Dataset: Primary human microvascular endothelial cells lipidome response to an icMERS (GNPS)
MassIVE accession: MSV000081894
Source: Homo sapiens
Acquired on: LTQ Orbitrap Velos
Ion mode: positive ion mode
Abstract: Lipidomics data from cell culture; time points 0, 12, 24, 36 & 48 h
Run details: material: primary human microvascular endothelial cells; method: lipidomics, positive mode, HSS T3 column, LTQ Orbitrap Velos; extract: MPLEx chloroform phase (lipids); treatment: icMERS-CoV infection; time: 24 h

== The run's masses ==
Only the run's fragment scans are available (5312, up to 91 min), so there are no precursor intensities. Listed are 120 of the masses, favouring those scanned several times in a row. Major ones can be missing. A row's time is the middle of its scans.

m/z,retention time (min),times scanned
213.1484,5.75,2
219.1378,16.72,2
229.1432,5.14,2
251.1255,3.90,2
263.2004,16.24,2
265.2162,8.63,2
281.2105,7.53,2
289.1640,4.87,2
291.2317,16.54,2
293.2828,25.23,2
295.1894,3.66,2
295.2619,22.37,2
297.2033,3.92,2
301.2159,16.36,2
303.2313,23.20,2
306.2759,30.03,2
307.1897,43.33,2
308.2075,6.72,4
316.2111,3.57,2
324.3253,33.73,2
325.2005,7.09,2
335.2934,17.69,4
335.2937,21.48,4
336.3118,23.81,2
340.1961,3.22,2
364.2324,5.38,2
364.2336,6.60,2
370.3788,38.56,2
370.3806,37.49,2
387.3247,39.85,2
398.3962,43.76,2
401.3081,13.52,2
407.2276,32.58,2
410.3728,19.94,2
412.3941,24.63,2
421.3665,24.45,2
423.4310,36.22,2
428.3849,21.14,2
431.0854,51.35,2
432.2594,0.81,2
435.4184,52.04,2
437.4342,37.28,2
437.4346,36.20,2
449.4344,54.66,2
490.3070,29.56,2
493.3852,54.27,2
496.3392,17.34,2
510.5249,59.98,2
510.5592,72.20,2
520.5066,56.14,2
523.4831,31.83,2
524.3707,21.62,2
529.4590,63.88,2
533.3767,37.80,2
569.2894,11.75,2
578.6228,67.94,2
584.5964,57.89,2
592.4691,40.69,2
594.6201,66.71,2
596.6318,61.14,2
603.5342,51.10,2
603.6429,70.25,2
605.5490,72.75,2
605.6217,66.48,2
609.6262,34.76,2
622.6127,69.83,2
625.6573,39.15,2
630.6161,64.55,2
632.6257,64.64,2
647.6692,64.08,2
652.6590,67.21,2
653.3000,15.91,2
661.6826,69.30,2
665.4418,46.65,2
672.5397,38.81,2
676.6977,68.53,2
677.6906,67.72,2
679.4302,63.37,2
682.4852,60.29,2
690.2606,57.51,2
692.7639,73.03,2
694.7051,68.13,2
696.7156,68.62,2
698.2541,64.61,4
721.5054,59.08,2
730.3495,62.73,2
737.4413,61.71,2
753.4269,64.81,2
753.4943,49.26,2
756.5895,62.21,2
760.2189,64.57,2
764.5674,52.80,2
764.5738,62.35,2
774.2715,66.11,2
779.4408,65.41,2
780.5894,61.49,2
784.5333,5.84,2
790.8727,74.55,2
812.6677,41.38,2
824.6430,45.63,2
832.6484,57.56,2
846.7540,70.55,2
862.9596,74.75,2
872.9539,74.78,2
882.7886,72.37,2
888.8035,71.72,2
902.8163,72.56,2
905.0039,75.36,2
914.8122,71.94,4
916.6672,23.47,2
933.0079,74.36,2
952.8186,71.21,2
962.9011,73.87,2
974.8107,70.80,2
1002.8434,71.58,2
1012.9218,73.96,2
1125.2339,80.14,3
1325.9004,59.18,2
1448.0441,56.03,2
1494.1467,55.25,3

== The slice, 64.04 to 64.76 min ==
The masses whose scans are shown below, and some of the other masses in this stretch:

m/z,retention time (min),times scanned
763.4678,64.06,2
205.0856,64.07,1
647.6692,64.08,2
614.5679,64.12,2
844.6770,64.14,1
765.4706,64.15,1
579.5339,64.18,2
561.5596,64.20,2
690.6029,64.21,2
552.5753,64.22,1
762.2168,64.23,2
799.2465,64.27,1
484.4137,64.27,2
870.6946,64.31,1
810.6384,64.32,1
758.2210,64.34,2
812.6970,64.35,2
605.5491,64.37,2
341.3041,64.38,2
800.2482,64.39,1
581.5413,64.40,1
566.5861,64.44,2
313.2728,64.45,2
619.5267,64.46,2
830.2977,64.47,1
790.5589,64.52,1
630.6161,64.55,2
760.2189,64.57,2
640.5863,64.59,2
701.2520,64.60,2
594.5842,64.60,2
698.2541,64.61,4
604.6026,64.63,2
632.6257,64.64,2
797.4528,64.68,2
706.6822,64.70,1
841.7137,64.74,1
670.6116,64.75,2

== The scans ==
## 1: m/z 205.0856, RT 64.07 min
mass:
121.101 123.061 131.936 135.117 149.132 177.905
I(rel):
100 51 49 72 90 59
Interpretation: Ion formula probably C12H13O3+. A better scan would help confirm this.

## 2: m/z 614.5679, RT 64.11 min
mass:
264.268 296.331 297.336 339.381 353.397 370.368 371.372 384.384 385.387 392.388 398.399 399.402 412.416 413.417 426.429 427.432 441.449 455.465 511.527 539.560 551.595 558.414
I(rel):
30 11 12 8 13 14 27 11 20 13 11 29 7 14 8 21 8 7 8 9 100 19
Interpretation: Ion formula probably C37H76NO5+. A better scan would help confirm this.

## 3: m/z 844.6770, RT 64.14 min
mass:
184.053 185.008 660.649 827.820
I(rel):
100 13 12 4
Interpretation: Likely the lipid PC 40:1 (C48H94NO8P, [M+H]+). A better scan would help confirm this.

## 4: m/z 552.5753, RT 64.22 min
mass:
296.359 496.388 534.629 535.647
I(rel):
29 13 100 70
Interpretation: Reads as inorganic or metal-containing ion.

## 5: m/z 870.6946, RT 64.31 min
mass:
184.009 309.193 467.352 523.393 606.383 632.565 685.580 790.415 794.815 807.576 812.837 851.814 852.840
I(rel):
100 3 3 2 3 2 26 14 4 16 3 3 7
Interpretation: Ion formula probably C50H97NO8P+. A better scan would help confirm this.

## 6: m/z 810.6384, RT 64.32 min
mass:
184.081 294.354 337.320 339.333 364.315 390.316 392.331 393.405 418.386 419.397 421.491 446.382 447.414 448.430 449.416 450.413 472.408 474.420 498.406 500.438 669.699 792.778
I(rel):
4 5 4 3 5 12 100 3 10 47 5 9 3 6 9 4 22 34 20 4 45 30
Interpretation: Ion formula probably C47H89NO7P+. Class: Glycerophospholipids. A better scan would help confirm this.
Peaks:
m/z 498.406 C29H57NO3P+
m/z 392.331 C28H42N+
m/z 390.316 C28H40N+

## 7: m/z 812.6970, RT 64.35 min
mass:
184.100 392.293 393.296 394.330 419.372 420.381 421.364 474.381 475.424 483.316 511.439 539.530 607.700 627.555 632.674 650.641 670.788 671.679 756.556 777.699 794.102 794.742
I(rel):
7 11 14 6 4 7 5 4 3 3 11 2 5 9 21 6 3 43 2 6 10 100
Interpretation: Ion formula probably C48H94NO8+. Some main peaks are unassigned, so the spectrum may be mixed.

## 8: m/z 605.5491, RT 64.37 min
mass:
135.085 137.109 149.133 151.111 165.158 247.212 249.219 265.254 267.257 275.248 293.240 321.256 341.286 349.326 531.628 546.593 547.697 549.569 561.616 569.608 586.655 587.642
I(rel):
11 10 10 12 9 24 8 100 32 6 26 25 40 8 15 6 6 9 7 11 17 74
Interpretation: Ion formula C39H73O4+; adduct and structure open. A better scan would help confirm this.

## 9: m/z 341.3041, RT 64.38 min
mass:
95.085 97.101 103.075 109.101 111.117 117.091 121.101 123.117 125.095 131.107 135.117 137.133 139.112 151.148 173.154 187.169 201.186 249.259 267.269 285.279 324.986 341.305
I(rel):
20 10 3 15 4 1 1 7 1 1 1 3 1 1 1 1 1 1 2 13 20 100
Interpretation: Likely the lipid MG 18:0 (C21H42O4, [M+H-H2O]+).
Peaks:
m/z 341.305 C21H41O3+ precursor
m/z 285.279 C18H37O2+
m/z 267.269 C18H35O+
m/z 187.169 C11H23O2+
m/z 173.154 C10H21O2+
m/z 151.148 C11H19+
m/z 139.112 C9H15O+
m/z 137.133 C10H17+
m/z 135.117 C10H15+
m/z 131.107 C7H15O2+
m/z 125.095 C8H13O+
m/z 123.117 C9H15+
m/z 121.101 C9H13+
m/z 117.091 C6H13O2+
m/z 111.117 C8H15+
m/z 109.101 C8H13+
m/z 103.075 C5H11O2+
m/z 97.101 C7H13+
m/z 95.085 C7H11+

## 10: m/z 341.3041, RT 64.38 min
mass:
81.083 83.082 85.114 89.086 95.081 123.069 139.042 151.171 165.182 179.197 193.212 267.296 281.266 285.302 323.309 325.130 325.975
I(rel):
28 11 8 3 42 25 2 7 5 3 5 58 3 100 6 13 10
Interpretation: Ion formula C21H41O3+; adduct and structure open. A better scan would help confirm this. Some main peaks are unassigned, so the spectrum may be mixed.

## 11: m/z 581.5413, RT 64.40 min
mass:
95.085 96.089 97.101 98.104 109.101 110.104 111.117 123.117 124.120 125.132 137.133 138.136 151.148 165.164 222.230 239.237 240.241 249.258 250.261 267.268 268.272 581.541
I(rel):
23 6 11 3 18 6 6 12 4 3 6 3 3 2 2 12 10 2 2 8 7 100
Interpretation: Ion formula probably C37H71O4+. The selected precursor is its M+2 isotope peak.

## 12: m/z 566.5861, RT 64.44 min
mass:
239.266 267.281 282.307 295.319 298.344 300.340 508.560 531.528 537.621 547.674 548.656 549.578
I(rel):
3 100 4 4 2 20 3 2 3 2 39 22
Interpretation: Ion formula C37H76NO2+; adduct and structure open. A better scan would help confirm this. Some main peaks are unassigned, so the spectrum may be mixed.

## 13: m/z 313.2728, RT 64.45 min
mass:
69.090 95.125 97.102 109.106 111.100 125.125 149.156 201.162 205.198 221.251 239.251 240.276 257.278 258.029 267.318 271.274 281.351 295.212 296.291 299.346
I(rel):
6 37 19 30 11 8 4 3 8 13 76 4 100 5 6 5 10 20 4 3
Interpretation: Ion formula probably C19H37O3+. A better scan would help confirm this. Some main peaks are unassigned, so the spectrum may be mixed.

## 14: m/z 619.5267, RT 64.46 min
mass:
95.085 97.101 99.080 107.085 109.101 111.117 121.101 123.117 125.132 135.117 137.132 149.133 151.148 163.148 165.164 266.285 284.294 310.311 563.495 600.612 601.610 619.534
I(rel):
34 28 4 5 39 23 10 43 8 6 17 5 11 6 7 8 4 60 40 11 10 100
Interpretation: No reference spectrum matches. Formula: undetermined. Fragments with one fitting formula: 165.164 C12H21+, 163.148 C12H19+, 151.148 C11H19+, 149.133 C11H17+, 137.132 C10H17+, 135.117 C10H15+, 125.132 C9H17+, 123.117 C9H15+, 121.101 C9H13+, 111.117 C8H15+, 109.101 C8H13+, 107.085 C8H11+, 97.101 C7H13+, 95.085 C7H11+.

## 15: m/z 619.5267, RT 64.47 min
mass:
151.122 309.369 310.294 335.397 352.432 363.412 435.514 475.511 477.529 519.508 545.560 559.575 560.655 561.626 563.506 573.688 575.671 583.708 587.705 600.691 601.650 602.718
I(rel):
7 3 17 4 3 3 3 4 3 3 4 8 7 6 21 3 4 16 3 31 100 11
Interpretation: Reads as inorganic or metal-containing ion.

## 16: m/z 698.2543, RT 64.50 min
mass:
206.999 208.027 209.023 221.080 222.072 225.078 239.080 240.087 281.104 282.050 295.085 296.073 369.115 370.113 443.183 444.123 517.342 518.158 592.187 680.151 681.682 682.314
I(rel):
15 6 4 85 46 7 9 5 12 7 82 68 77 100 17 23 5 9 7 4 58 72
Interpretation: Reads as siloxane background ion. A better scan would help confirm this.

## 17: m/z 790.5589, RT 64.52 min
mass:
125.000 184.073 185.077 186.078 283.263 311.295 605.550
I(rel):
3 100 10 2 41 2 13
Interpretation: C42H81NO10P+; most likely C42H80NO10P as [M+H]+. No structure assigned.
Peaks:
m/z 605.550 C39H73O4+
m/z 283.263 C18H35O2+
m/z 184.073 C5H15NO4P+

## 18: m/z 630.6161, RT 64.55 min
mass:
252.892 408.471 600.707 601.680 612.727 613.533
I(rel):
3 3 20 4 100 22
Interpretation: Ion formula C42H80NO2+; adduct and structure open. A better scan would help confirm this. Some main peaks are unassigned, so the spectrum may be mixed.

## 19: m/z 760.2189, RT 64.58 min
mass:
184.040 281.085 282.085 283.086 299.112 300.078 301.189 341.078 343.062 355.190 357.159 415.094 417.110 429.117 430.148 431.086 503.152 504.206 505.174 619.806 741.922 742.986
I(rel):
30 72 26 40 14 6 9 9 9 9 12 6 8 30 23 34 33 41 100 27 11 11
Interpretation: Reads as siloxane background ion. A better scan would help confirm this.

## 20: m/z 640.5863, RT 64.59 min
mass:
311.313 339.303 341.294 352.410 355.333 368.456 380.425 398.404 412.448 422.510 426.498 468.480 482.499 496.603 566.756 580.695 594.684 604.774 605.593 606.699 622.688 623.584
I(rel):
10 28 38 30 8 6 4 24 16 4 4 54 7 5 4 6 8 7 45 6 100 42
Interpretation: Ion formula probably C39H78NO5+.

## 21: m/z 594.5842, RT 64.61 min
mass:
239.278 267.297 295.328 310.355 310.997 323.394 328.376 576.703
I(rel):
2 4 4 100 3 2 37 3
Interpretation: Ion formula C38H76NO3+; adduct and structure open. A better scan would help confirm this. Some main peaks are unassigned, so the spectrum may be mixed.

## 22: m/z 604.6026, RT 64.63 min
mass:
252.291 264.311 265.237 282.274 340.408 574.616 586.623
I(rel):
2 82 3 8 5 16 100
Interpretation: Ion formula C40H78NO2+; adduct and structure open. A better scan would help confirm this. Some main peaks are unassigned, so the spectrum may be mixed.

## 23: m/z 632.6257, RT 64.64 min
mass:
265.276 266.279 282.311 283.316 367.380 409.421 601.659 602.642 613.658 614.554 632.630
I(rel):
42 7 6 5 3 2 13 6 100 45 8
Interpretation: Ion formula probably C42H80NO2+. The selected precursor is its M+2 isotope peak.

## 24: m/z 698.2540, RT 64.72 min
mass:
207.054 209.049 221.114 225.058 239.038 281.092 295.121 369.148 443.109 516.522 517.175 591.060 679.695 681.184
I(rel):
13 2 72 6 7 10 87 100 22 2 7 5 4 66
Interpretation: Reads as siloxane background ion. A better scan would help confirm this.

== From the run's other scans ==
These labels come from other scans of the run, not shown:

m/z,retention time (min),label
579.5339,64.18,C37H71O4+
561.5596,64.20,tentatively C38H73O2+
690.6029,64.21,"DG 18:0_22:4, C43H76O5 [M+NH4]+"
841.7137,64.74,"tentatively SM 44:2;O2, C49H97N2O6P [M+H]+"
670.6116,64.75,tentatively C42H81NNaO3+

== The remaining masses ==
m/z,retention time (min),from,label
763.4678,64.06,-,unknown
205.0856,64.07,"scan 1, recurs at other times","tentatively C12H13O3+ (perhaps background, or a peak's tail)"
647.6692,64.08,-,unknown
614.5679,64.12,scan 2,tentatively C37H76NO5+
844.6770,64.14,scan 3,"likely PC 40:1, C48H94NO8P [M+H]+"
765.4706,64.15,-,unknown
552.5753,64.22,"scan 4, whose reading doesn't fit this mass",unknown
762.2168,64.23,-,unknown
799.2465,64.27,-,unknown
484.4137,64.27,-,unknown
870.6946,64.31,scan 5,tentatively C50H97NO8P+
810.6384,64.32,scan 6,tentatively C47H89NO7P+
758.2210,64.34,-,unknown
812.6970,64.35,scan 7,tentatively C48H94NO8+ (the spectrum may be mixed)
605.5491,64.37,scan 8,probably C39H73O4+
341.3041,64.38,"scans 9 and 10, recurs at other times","likely MG 18:0, C21H42O4 [M+H-H2O]+ (perhaps background, or a peak's tail)"
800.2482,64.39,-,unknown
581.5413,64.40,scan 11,perhaps an isotope peak of C37H71O4+
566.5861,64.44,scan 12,probably C37H76NO2+ (the spectrum may be mixed)
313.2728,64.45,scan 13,tentatively C19H37O3+ (the spectrum may be mixed)
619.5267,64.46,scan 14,unknown
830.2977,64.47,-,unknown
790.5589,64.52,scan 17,probably C42H80NO10P [M+H]+
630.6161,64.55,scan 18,probably C42H80NO2+ (the spectrum may be mixed)
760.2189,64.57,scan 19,probably a siloxane background ion
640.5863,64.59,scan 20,tentatively C39H78NO5+
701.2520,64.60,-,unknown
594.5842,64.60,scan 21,probably C38H76NO3+ (the spectrum may be mixed)
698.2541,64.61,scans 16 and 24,probably a siloxane background ion
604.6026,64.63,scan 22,probably C40H78NO2+ (the spectrum may be mixed)
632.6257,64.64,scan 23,perhaps an isotope peak of C42H80NO2+
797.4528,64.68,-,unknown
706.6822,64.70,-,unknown